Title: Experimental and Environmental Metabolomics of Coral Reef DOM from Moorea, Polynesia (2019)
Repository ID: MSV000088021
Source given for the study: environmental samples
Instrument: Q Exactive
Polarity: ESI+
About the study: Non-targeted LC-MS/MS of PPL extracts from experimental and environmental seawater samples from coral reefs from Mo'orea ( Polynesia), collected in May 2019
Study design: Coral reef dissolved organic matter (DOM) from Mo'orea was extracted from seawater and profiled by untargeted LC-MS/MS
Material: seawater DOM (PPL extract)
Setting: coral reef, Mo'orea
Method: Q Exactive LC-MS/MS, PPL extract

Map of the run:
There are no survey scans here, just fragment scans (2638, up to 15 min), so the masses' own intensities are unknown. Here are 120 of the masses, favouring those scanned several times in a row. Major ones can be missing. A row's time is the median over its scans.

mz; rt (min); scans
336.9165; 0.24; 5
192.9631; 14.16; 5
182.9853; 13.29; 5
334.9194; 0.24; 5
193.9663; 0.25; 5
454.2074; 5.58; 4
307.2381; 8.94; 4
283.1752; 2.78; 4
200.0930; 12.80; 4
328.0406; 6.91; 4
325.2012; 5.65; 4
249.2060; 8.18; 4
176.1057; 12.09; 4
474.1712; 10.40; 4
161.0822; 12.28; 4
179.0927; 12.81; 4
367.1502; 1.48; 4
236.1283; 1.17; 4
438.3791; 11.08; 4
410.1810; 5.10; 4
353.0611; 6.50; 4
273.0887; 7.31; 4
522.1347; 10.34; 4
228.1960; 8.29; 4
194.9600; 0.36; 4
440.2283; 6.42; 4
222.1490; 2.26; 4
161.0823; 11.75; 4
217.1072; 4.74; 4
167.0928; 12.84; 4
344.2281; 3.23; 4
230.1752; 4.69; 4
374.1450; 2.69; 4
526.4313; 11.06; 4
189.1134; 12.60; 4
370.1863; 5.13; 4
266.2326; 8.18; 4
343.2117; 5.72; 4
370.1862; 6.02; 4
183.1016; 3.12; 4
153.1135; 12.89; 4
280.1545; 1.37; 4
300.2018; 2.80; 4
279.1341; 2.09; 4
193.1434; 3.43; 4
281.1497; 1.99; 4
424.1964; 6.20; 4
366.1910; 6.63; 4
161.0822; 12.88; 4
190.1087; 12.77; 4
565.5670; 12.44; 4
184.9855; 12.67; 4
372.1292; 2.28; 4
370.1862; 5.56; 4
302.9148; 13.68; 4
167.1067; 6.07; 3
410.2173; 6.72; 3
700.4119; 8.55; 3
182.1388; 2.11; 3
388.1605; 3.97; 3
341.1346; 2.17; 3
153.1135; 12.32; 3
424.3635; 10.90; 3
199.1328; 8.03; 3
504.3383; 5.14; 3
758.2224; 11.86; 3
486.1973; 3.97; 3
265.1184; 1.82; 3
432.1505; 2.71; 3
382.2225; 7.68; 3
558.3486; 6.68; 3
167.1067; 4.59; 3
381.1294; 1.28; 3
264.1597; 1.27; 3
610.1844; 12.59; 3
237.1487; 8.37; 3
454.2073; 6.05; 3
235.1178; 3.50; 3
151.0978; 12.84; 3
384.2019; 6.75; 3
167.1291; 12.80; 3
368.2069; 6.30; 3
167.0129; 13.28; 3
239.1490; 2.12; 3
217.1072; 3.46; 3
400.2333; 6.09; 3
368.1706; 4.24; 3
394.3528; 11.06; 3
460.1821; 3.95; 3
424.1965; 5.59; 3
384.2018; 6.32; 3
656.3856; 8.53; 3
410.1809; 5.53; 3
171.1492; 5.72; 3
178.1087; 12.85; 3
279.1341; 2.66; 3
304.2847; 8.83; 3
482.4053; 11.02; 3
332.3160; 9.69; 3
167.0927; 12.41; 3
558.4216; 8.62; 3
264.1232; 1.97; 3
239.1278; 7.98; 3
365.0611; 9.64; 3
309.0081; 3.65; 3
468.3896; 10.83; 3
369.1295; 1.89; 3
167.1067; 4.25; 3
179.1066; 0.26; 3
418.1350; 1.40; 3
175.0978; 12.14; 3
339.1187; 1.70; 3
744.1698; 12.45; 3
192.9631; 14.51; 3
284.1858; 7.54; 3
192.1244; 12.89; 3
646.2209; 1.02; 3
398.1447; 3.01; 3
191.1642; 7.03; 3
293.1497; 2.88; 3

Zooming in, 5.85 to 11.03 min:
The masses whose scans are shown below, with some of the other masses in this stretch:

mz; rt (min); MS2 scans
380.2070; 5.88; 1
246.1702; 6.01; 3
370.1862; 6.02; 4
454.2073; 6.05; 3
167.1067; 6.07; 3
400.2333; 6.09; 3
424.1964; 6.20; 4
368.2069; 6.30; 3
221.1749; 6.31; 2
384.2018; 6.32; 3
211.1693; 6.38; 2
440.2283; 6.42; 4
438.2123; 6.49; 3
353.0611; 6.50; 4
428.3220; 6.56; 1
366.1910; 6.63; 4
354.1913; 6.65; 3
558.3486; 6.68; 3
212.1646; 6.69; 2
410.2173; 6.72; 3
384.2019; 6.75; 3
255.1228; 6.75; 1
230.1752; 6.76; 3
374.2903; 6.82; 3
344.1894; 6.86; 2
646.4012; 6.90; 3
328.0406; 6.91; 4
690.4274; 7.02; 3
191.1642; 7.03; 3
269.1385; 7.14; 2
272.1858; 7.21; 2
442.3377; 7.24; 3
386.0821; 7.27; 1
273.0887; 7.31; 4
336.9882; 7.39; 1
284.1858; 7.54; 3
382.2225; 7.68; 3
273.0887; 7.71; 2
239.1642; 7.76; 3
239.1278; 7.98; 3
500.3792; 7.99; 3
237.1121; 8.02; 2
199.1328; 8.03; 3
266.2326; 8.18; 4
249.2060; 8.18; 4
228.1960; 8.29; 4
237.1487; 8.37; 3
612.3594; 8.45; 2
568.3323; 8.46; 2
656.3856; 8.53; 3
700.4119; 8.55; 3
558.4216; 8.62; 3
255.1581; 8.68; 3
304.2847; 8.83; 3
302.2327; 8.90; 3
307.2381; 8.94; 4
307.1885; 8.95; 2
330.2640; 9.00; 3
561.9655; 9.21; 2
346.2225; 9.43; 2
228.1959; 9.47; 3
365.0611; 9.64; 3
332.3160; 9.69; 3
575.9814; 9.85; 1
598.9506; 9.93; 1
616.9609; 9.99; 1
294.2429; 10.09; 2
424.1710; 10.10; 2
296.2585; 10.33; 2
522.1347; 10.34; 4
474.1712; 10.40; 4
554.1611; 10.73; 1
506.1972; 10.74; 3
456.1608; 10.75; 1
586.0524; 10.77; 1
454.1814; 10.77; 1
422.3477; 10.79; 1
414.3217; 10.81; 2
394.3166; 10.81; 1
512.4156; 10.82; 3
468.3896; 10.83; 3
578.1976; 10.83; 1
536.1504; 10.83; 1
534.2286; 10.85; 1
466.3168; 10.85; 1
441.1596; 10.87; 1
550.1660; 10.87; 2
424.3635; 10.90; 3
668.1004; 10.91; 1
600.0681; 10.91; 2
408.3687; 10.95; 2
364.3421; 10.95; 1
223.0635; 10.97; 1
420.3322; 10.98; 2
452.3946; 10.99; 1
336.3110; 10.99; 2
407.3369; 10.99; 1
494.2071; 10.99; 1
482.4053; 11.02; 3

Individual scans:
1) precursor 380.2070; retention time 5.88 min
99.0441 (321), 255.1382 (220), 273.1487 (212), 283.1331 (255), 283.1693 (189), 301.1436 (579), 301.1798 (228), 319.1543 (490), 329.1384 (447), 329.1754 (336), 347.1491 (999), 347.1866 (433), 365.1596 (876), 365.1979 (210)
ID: Ion C20H30NO6+, likely [M+NH4]+ of C20H26O6; structure open.
Peak formulas, by exact mass: m/z 319.1543 C18H23O5+; m/z 301.1798 C19H25O3+; m/z 301.1436 C18H21O4+; m/z 283.1693 C19H23O2+; m/z 283.1331 C18H19O3+; m/z 273.1487 C17H21O3+; m/z 255.1382 C17H19O2+; m/z 99.0441 C5H7O2+

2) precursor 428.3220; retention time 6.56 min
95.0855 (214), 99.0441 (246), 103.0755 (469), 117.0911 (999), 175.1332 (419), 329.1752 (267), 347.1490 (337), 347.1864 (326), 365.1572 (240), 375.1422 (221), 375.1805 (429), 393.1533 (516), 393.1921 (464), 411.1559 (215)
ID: Ion C20H46NO8+, likely [M+NH4]+ of C20H42O8; structure open.

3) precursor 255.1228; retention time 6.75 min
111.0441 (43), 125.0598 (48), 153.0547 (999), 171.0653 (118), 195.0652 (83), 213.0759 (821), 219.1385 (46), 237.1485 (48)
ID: Ion C13H19O5+, likely [M+H]+ of C13H18O5; structure open.
Peak formulas, by exact mass: m/z 213.0759 C10H13O5+; m/z 195.0652 C10H11O4+; m/z 171.0653 C8H11O4+; m/z 153.0547 C8H9O3+; m/z 125.0598 C7H9O2+; m/z 111.0441 C6H7O2+

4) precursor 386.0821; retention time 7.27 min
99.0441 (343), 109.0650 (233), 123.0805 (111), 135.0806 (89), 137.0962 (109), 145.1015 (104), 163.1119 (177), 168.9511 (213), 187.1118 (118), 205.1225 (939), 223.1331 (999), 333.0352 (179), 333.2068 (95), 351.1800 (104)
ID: Fragments with one fitting formula: 163.1119 C11H15O+, 145.1015 C11H13+, 137.0962 C9H13O+, 135.0806 C9H11O+, 123.0805 C8H11O+, 109.0650 C7H9O+, 99.0441 C5H7O2+. Candidate ion formulas, none certain: C10H22NNaO11P+ 0.10. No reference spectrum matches.

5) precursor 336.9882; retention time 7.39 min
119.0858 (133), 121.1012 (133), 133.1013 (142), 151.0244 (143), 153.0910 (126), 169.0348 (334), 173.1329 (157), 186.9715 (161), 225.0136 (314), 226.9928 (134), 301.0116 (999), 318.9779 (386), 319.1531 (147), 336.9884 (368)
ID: Losses from the precursor: H2O to 318.9779, HCl to 301.0116. Fragments with one fitting formula: 133.1013 C10H13+, 121.1012 C9H13+, 119.0858 C9H11+. No confident formula. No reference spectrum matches.

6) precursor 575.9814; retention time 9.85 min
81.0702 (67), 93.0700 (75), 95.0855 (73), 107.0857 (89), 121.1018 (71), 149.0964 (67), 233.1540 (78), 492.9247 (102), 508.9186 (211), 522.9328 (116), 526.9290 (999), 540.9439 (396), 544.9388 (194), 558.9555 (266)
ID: Losses from the precursor: NH3 to 558.9555, CH5N to 544.9388, H2O + NH3 to 540.9439. Fragments with one fitting formula: 149.0964 C10H13O+, 107.0857 C8H11+, 95.0855 C7H11+, 93.0700 C7H9+, 81.0702 C6H9+. No confident formula. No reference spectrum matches.

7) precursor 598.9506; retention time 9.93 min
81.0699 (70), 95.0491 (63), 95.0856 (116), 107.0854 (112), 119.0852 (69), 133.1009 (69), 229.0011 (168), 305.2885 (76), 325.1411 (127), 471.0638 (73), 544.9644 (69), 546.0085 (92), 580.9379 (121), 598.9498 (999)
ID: Fragments with one fitting formula: 133.1009 C10H13+, 119.0852 C9H11+, 107.0854 C8H11+, 95.0856 C7H11+, 95.0491 C6H7O+, 81.0699 C6H9+. No confident formula. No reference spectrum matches.

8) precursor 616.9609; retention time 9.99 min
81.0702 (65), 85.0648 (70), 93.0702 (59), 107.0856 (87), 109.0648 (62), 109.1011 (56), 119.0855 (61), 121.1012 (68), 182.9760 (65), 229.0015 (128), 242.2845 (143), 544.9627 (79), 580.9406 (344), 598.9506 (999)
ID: Losses from the precursor: H2O to 598.9506, 2 H2O to 580.9406. Fragments with one fitting formula: 121.1012 C9H13+, 119.0855 C9H11+, 109.1011 C8H13+, 109.0648 C7H9O+, 107.0856 C8H11+, 93.0702 C7H9+, 85.0648 C5H9O+, 81.0702 C6H9+. No confident formula. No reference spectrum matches.

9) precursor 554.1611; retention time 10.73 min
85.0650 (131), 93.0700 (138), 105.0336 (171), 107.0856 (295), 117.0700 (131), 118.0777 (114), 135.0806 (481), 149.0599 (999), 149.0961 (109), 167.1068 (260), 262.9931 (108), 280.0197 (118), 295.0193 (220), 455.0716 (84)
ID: Fragments with one fitting formula: 167.1068 C10H15O2+, 149.0961 C10H13O+, 135.0806 C9H11O+, 117.0700 C9H9+, 107.0856 C8H11+, 93.0700 C7H9+, 85.0650 C5H9O+. Candidate ion formulas, none certain: C19H34NNaO14P+ 0.11. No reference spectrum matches.

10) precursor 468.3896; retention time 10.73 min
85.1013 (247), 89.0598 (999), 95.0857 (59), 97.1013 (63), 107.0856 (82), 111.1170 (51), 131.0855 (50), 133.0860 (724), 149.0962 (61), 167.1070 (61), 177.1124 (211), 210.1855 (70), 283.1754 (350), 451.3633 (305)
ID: Ion C24H54NO7+, likely [M+NH4]+ of C24H50O7; structure open.
Peak formulas, by exact mass: m/z 451.3633 C24H51O7+; m/z 283.1754 C12H27O7+; m/z 210.1855 C13H24NO+; m/z 167.1070 C10H15O2+; m/z 149.0962 C10H13O+; m/z 131.0855 C10H11+; m/z 111.1170 C8H15+; m/z 107.0856 C8H11+; m/z 97.1013 C7H13+; m/z 95.0857 C7H11+; m/z 85.1013 C6H13+
Chance of each structure for C24H50O7 [M+NH4]+: Hexaethylene glycol monododecyl ether, CCCCCCCCCCCCOCCOCCOCCOCCOCCOCCO: 38%; CCCCCCCCCCC(C)OCCOCCOCCOCCOCCOCCO (in silico): 5%; other: 57%

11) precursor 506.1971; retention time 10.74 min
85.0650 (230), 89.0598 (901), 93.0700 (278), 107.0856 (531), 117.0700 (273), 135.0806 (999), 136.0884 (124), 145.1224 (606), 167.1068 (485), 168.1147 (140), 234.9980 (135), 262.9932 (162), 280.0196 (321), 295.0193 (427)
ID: Fragments with one fitting formula: 167.1068 C10H15O2+, 145.1224 C8H17O2+, 135.0806 C9H11O+, 117.0700 C9H9+, 107.0856 C8H11+, 93.0700 C7H9+, 89.0598 C4H9O2+, 85.0650 C5H9O+. No confident formula. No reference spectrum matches.

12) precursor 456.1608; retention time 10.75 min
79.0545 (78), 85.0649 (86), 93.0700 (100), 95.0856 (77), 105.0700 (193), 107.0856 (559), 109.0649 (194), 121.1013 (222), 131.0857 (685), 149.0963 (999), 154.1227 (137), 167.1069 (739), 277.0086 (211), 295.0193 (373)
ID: Fragments with one fitting formula: 167.1069 C10H15O2+, 154.1227 C9H16NO+, 149.0963 C10H13O+, 131.0857 C10H11+, 121.1013 C9H13+, 109.0649 C7H9O+, 107.0856 C8H11+, 105.0700 C8H9+, 95.0856 C7H11+, 93.0700 C7H9+, 85.0649 C5H9O+, 79.0545 C6H7+. Candidate ion formulas, none certain: C28H23FNO4+ 0.18; C19H26N3O10+ 0.16. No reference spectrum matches.

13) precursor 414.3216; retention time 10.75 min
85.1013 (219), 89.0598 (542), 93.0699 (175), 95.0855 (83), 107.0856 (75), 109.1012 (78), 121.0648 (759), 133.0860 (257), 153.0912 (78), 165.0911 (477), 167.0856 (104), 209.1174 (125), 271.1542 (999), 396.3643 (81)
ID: Ion C23H44NO5+, likely [M+NH4]+ of C23H40O5; structure open.
Peak formulas, by exact mass: m/z 271.1542 C14H23O5+; m/z 209.1174 C12H17O3+; m/z 167.0856 C13H11+; m/z 165.0911 C10H13O2+; m/z 153.0912 C9H13O2+; m/z 121.0648 C8H9O+; m/z 109.1012 C8H13+; m/z 107.0856 C8H11+; m/z 95.0855 C7H11+; m/z 93.0699 C7H9+; m/z 85.1013 C6H13+

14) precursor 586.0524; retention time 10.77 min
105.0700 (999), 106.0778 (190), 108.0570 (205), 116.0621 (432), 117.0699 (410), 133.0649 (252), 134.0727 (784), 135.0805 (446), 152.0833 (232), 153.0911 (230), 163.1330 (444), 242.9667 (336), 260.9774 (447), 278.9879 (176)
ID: Fragments with one fitting formula: 163.1330 C8H19O3+, 153.0911 C9H13O2+, 135.0805 C9H11O+, 117.0699 C9H9+, 105.0700 C8H9+. No confident formula. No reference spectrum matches.

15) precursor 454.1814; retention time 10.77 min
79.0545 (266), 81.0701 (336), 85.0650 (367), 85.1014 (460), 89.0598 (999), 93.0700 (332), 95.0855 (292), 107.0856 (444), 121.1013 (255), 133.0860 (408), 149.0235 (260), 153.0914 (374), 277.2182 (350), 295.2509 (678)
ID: Fragments with one fitting formula: 153.0914 C9H13O2+, 133.0860 C6H13O3+, 121.1013 C9H13+, 107.0856 C8H11+, 95.0855 C7H11+, 93.0700 C7H9+, 89.0598 C4H9O2+, 85.1014 C6H13+, 85.0650 C5H9O+, 81.0701 C6H9+, 79.0545 C6H7+. No confident formula. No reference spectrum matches.

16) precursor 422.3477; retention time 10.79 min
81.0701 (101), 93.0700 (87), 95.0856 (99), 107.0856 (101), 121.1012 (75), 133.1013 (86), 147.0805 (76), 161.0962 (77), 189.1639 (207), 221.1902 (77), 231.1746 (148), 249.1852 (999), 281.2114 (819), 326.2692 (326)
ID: Best ion formula, uncertain: C22H48NO6+. This scan alone may not settle the call. Some main peaks are unassigned, so the spectrum may be mixed.

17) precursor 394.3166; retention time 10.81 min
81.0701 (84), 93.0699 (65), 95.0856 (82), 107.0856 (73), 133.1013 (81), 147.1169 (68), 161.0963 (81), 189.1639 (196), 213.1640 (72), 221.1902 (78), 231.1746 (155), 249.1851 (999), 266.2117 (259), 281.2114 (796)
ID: Best ion formula, uncertain: C20H44NO6+. This scan alone may not settle the call. Some main peaks are unassigned, so the spectrum may be mixed.

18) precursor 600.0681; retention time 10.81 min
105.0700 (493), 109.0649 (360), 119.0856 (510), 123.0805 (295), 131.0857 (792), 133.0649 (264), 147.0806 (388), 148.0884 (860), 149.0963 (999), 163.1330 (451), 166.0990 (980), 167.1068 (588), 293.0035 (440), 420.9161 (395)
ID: Fragments with one fitting formula: 167.1068 C10H15O2+, 163.1330 C8H19O3+, 149.0963 C10H13O+, 131.0857 C10H11+, 123.0805 C8H11O+, 119.0856 C9H11+, 109.0649 C7H9O+, 105.0700 C8H9+. No confident formula. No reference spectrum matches.

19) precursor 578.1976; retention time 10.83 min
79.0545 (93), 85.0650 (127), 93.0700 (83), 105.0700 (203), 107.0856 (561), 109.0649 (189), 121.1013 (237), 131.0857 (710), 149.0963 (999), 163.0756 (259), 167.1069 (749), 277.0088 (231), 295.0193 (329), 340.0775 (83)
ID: Fragments with one fitting formula: 167.1069 C10H15O2+, 149.0963 C10H13O+, 131.0857 C10H11+, 121.1013 C9H13+, 109.0649 C7H9O+, 107.0856 C8H11+, 105.0700 C8H9+, 93.0700 C7H9+, 85.0650 C5H9O+, 79.0545 C6H7+. Candidate ion formulas, none certain: C22H38NNaO13P+ 0.25. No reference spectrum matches.

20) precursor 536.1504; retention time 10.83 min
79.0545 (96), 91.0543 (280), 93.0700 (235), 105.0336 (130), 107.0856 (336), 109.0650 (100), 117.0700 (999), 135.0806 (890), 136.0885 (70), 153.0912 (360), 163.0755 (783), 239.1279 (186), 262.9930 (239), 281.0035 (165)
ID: Fragments with one fitting formula: 153.0912 C9H13O2+, 135.0806 C9H11O+, 117.0700 C9H9+, 109.0650 C7H9O+, 107.0856 C8H11+, 93.0700 C7H9+, 91.0543 C7H7+, 79.0545 C6H7+. Candidate ion formulas, none certain: C19H32NNaO13P+ 0.17. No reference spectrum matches.

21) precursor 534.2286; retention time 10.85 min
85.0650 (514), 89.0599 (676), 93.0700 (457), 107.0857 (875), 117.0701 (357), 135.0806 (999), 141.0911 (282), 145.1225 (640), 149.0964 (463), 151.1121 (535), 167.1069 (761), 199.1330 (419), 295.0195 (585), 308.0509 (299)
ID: Fragments with one fitting formula: 167.1069 C10H15O2+, 151.1121 C10H15O+, 149.0964 C10H13O+, 145.1225 C8H17O2+, 141.0911 C8H13O2+, 135.0806 C9H11O+, 117.0701 C9H9+, 107.0857 C8H11+, 93.0700 C7H9+, 89.0599 C4H9O2+, 85.0650 C5H9O+. No confident formula. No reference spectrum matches.

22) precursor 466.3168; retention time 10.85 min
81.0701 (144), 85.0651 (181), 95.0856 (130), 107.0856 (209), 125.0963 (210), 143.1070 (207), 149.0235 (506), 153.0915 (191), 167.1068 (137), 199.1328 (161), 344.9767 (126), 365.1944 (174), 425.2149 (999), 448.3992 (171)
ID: Best ion formula, uncertain: C26H44NO6+.
Peak formulas, by exact mass: m/z 199.1328 C11H19O3+; m/z 167.1068 C10H15O2+; m/z 153.0915 C9H13O2+; m/z 149.0235 C8H5O3+; m/z 143.1070 C8H15O2+; m/z 125.0963 C8H13O+; m/z 107.0856 C8H11+; m/z 95.0856 C7H11+; m/z 85.0651 C5H9O+; m/z 81.0701 C6H9+

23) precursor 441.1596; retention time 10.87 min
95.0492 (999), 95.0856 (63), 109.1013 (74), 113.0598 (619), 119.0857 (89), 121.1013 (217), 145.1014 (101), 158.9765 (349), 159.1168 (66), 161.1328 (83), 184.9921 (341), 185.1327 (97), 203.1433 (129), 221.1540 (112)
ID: Fragments with one fitting formula: 161.1328 C12H17+, 159.1168 C12H15+, 145.1014 C11H13+, 121.1013 C9H13+, 119.0857 C9H11+, 113.0598 C6H9O2+, 109.1013 C8H13+, 95.0856 C7H11+, 95.0492 C6H7O+. Candidate ion formulas, none certain: C23H31Cl2O4+ 0.11. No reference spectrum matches.

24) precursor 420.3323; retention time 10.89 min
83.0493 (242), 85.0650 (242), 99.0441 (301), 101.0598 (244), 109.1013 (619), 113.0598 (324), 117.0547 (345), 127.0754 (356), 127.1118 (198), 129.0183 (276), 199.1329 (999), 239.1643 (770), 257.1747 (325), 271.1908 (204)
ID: [M+NH4]+ of C22H42O6; a weak lead is Bis(2-butoxyethyl) decanedioate, CCCCOCCOC(=O)CCCCCCCCC(=O)OCCOCCCC or something close to it. This scan alone may not settle the call.
Peak formulas, by exact mass: m/z 199.1329 C11H19O3+; m/z 129.0183 C5H5O4+; m/z 127.1118 C8H15O+; m/z 127.0754 C7H11O2+; m/z 117.0547 C5H9O3+; m/z 113.0598 C6H9O2+; m/z 109.1013 C8H13+; m/z 101.0598 C5H9O2+; m/z 99.0441 C5H7O2+; m/z 85.0650 C5H9O+; m/z 83.0493 C5H7O+

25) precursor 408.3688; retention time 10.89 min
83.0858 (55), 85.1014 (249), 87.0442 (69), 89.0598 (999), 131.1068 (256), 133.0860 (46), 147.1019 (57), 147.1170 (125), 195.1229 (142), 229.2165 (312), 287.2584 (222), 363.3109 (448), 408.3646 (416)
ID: Best ion formula, uncertain: C22H50NO5+.
Peak formulas, by exact mass: m/z 408.3646 C22H50NO5+ (precursor); m/z 363.3109 C20H43O5+; m/z 195.1229 C8H19O5+; m/z 147.1170 C11H15+; m/z 147.1019 C7H15O3+; m/z 131.1068 C7H15O2+; m/z 87.0442 C4H7O2+; m/z 85.1014 C6H13+; m/z 83.0858 C6H11+
Chance of each structure for C22H46O5 [M+NH4]+: 1-[2-[2-[2-(2-ethoxyethoxy)ethoxy]ethoxy]ethoxy]dodecane, CCCCCCCCCCCCOCCOCCOCCOCCOCC: 9%; 2-[2-[2-(2-tetradecoxyethoxy)ethoxy]ethoxy]ethanol, CCCCCCCCCCCCCCOCCOCCOCCOCCO: 5%; other: 86%

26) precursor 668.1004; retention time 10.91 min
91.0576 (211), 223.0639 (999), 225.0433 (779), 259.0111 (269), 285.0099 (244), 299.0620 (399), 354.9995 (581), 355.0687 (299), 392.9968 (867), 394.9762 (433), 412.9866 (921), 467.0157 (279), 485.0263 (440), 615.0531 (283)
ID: No confident formula. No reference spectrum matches.

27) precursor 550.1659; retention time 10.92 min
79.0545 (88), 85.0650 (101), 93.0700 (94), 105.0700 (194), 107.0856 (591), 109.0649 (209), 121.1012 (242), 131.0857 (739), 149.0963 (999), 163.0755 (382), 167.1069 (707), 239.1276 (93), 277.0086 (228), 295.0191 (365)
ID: Fragments with one fitting formula: 167.1069 C10H15O2+, 149.0963 C10H13O+, 131.0857 C10H11+, 121.1012 C9H13+, 109.0649 C7H9O+, 107.0856 C8H11+, 105.0700 C8H9+, 93.0700 C7H9+, 85.0650 C5H9O+, 79.0545 C6H7+. No confident formula. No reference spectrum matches.

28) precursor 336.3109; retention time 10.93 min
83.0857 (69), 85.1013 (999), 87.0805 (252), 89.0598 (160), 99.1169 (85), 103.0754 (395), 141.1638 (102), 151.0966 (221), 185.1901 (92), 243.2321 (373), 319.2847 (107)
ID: [M+NH4]+ of C18H38O4; a weak lead is Triethylene Glycol Monododecyl Ether, CCCCCCCCCCCCOCCOCCOCCO or something close to it. Likely class: Organooxygen compounds.
Peak formulas, by exact mass: m/z 319.2847 C18H39O4+; m/z 243.2321 C15H31O2+; m/z 151.0966 C6H15O4+; m/z 141.1638 C10H21+; m/z 103.0754 C5H11O2+; m/z 99.1169 C7H15+; m/z 87.0805 C5H11O+; m/z 85.1013 C6H13+; m/z 83.0857 C6H11+

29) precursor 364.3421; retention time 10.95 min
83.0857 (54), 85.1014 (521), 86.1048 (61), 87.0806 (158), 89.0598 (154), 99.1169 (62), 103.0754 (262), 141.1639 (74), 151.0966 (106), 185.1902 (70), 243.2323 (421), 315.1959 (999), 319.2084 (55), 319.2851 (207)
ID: Best ion formula, uncertain: C20H46NO4+. This scan alone may not settle the call.

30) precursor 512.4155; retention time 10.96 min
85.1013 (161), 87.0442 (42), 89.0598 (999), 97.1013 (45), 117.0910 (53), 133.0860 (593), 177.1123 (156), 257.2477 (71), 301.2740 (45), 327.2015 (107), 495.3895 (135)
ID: Likely Dodecylheptaglycol, CCCCCCCCCCCCOCCOCCOCCOCCOCCOCCOCCO or a close isomer (C26H54O8, [M+NH4]+). Likely class: Organooxygen compounds.
Peak formulas, by exact mass: m/z 495.3895 C26H55O8+; m/z 327.2015 C14H31O8+; m/z 257.2477 C16H33O2+; m/z 177.1123 C8H17O4+; m/z 133.0860 C6H13O3+; m/z 117.0910 C6H13O2+; m/z 97.1013 C7H13+; m/z 89.0598 C4H9O2+; m/z 87.0442 C4H7O2+; m/z 85.1013 C6H13+

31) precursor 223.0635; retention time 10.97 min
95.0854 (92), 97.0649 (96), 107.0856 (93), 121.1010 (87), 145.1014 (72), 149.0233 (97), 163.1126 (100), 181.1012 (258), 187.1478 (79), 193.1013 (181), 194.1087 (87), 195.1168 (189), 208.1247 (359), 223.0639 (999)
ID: Fragments with one fitting formula: 107.0856 C8H11+, 97.0649 C6H9O+, 95.0854 C7H11+. No confident formula. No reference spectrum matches.

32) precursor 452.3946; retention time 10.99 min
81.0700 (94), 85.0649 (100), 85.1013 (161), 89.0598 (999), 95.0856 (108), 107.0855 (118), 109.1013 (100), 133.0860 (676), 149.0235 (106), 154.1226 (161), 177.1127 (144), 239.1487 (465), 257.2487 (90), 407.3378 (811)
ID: [M+NH4]+ of C24H50O6; a weak lead is CCCCCCCCCCCCCCOCCOCCOCCOCCOCCO or something close to it. Likely class: Organooxygen compounds.
Peak formulas, by exact mass: m/z 407.3378 C22H47O6+; m/z 239.1487 C10H23O6+; m/z 154.1226 C9H16NO+; m/z 109.1013 C8H13+; m/z 107.0855 C8H11+; m/z 95.0856 C7H11+; m/z 85.1013 C6H13+; m/z 85.0649 C5H9O+; m/z 81.0700 C6H9+
Chance of each structure for C24H50O6 [M+NH4]+: CCCCCCCCCCCCCCOCCOCCOCCOCCOCCO: 27%; other: 73%

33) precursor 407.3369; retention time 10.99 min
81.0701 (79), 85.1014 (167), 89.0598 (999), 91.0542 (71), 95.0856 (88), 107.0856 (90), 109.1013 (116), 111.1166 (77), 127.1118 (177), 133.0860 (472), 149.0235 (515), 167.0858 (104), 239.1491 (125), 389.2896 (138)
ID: [M+H]+ of C22H46O6; a weak lead is Laureth-5, CCCCCCCCCCCCOCCOCCOCCOCCOCCO or something close to it. Likely class: Organooxygen compounds.
Peak formulas, by exact mass: m/z 239.1491 C10H23O6+; m/z 127.1118 C8H15O+; m/z 111.1166 C8H15+; m/z 109.1013 C8H13+; m/z 107.0856 C8H11+; m/z 95.0856 C7H11+; m/z 91.0542 C7H7+; m/z 85.1014 C6H13+; m/z 81.0701 C6H9+
Chance of each structure for C22H46O6 [M+H]+: Laureth-5, CCCCCCCCCCCCOCCOCCOCCOCCOCCO: 27%; CCCCCCCCC(C)CCOCCOCCOCCOCCOCCO: 4%; other: 69%

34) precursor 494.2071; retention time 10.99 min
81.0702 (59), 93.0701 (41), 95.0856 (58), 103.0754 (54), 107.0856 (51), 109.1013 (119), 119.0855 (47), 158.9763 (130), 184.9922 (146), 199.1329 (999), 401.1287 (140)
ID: Ion C23H38Cl2NO6+, likely [M+NH4]+ of C23H34Cl2O6; structure open.
Peak formulas, by exact mass: m/z 401.1287 C20H27Cl2O4+; m/z 199.1329 C11H19O3+; m/z 184.9922 C9H7Cl2+; m/z 158.9763 C7H5Cl2+; m/z 119.0855 C9H11+; m/z 109.1013 C8H13+; m/z 107.0856 C8H11+; m/z 103.0754 C5H11O2+; m/z 95.0856 C7H11+; m/z 93.0701 C7H9+; m/z 81.0702 C6H9+

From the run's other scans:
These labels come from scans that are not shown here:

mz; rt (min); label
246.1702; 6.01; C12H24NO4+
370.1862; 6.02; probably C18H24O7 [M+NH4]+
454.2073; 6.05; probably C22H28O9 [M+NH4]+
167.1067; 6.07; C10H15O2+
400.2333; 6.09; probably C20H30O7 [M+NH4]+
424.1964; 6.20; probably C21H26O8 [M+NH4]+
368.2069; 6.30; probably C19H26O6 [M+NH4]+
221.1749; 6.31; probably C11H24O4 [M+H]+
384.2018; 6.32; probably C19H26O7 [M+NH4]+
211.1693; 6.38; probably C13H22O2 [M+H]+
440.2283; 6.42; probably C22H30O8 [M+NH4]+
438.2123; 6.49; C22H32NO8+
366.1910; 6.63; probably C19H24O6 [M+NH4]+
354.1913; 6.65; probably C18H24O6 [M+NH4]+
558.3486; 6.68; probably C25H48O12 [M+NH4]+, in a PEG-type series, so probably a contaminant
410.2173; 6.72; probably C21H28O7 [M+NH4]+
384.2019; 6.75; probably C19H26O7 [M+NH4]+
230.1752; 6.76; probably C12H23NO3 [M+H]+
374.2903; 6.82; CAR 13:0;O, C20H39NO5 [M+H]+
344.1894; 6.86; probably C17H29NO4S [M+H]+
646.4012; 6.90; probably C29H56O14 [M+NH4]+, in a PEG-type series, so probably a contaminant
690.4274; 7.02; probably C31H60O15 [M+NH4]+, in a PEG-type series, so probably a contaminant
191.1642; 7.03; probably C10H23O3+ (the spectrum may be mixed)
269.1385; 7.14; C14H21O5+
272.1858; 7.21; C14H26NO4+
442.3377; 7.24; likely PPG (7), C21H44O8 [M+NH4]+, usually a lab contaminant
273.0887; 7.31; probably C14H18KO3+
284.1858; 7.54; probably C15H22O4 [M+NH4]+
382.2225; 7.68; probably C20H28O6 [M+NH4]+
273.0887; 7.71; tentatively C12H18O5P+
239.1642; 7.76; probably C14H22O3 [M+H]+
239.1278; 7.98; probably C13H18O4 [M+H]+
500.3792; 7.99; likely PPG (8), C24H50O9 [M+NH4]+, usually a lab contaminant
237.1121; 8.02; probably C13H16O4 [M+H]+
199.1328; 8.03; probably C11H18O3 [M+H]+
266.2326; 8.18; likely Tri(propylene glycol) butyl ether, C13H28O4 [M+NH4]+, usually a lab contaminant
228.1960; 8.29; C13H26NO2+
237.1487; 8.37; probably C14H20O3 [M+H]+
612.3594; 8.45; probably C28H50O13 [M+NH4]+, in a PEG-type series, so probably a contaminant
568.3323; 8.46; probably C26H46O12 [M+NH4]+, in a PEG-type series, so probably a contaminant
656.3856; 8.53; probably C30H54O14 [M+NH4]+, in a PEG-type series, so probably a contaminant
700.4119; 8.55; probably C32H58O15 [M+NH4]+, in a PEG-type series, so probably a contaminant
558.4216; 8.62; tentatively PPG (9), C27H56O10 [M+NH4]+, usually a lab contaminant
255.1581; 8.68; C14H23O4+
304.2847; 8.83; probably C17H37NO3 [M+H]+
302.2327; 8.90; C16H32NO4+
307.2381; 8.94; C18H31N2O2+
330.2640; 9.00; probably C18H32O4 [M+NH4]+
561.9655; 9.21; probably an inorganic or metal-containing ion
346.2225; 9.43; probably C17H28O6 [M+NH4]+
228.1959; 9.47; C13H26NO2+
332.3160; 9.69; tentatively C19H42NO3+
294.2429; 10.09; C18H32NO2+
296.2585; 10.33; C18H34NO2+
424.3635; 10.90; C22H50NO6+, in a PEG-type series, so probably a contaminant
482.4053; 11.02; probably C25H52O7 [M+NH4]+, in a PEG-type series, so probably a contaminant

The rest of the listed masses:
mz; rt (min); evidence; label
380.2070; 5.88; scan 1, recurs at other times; probably C20H26O6 [M+NH4]+ (perhaps background, or a peak's tail)
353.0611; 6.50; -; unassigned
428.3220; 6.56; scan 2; probably C20H42O8 [M+NH4]+
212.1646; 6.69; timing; probably [M+H-H2O]+ of the molecule that gives 230.1752 (C12H23NO3)
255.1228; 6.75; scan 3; probably C13H18O5 [M+H]+
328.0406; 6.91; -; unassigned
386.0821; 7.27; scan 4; unassigned
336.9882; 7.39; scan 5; unassigned
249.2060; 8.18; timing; probably [M+H]+ of the molecule that gives 266.2326 (likely Tri(propylene glycol) butyl ether), usually a lab contaminant
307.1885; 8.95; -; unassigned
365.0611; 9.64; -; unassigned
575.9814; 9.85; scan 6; unassigned
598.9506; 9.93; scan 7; unassigned
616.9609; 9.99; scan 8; unassigned
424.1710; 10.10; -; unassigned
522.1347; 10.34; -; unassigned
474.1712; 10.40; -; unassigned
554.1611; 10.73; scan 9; unassigned
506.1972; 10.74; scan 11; unassigned
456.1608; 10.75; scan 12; unassigned
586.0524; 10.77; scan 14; unassigned
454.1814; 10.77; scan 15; unassigned
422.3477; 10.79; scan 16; tentatively C22H48NO6+ (the spectrum may be mixed)
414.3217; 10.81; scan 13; probably C23H40O5 [M+NH4]+
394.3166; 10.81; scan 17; tentatively C20H44NO6+ (the spectrum may be mixed)
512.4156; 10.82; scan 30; likely Dodecylheptaglycol or an isomer, C26H54O8 [M+NH4]+, usually a lab contaminant
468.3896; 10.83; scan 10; probably C24H50O7 [M+NH4]+, in a PEG-type series, so probably a contaminant
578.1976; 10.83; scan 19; unassigned
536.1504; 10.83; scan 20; unassigned
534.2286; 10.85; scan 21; unassigned
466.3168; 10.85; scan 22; tentatively C26H44NO6+
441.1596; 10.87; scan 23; unassigned
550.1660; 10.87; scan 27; unassigned
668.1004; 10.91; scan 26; unassigned
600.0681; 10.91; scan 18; unassigned
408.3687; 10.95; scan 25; tentatively C22H50NO5+, in a PEG-type series, so probably a contaminant
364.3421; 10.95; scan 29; tentatively C20H46NO4+, in a PEG-type series, so probably a contaminant
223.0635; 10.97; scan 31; unassigned
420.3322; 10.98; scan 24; tentatively Bis(2-butoxyethyl) decanedioate or an isomer, C22H42O6 [M+NH4]+, usually a lab contaminant
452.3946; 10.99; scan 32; tentatively CCCCCCCCCCCCCCOCCOCCOCCOCCOCCO or an isomer, C24H50O6 [M+NH4]+, usually a lab contaminant
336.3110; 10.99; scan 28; tentatively Triethylene Glycol Monododecyl Ether or an isomer, C18H38O4 [M+NH4]+, usually a lab contaminant
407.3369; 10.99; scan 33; tentatively Laureth-5 or an isomer, C22H46O6 [M+H]+, usually a lab contaminant
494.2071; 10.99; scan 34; probably C23H34Cl2O6 [M+NH4]+

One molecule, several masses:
- At 6.76 min, 2 masses probably come from one molecule, C12H23NO3: 230.1752 [M+H]+ and 212.1646 [M+H-H2O]+.
- At 8.18 min, 2 masses probably come from one molecule, likely Tri(propylene glycol) butyl ether (C13H28O4), usually a lab contaminant: 266.2326 [M+NH4]+ and 249.2060 [M+H]+.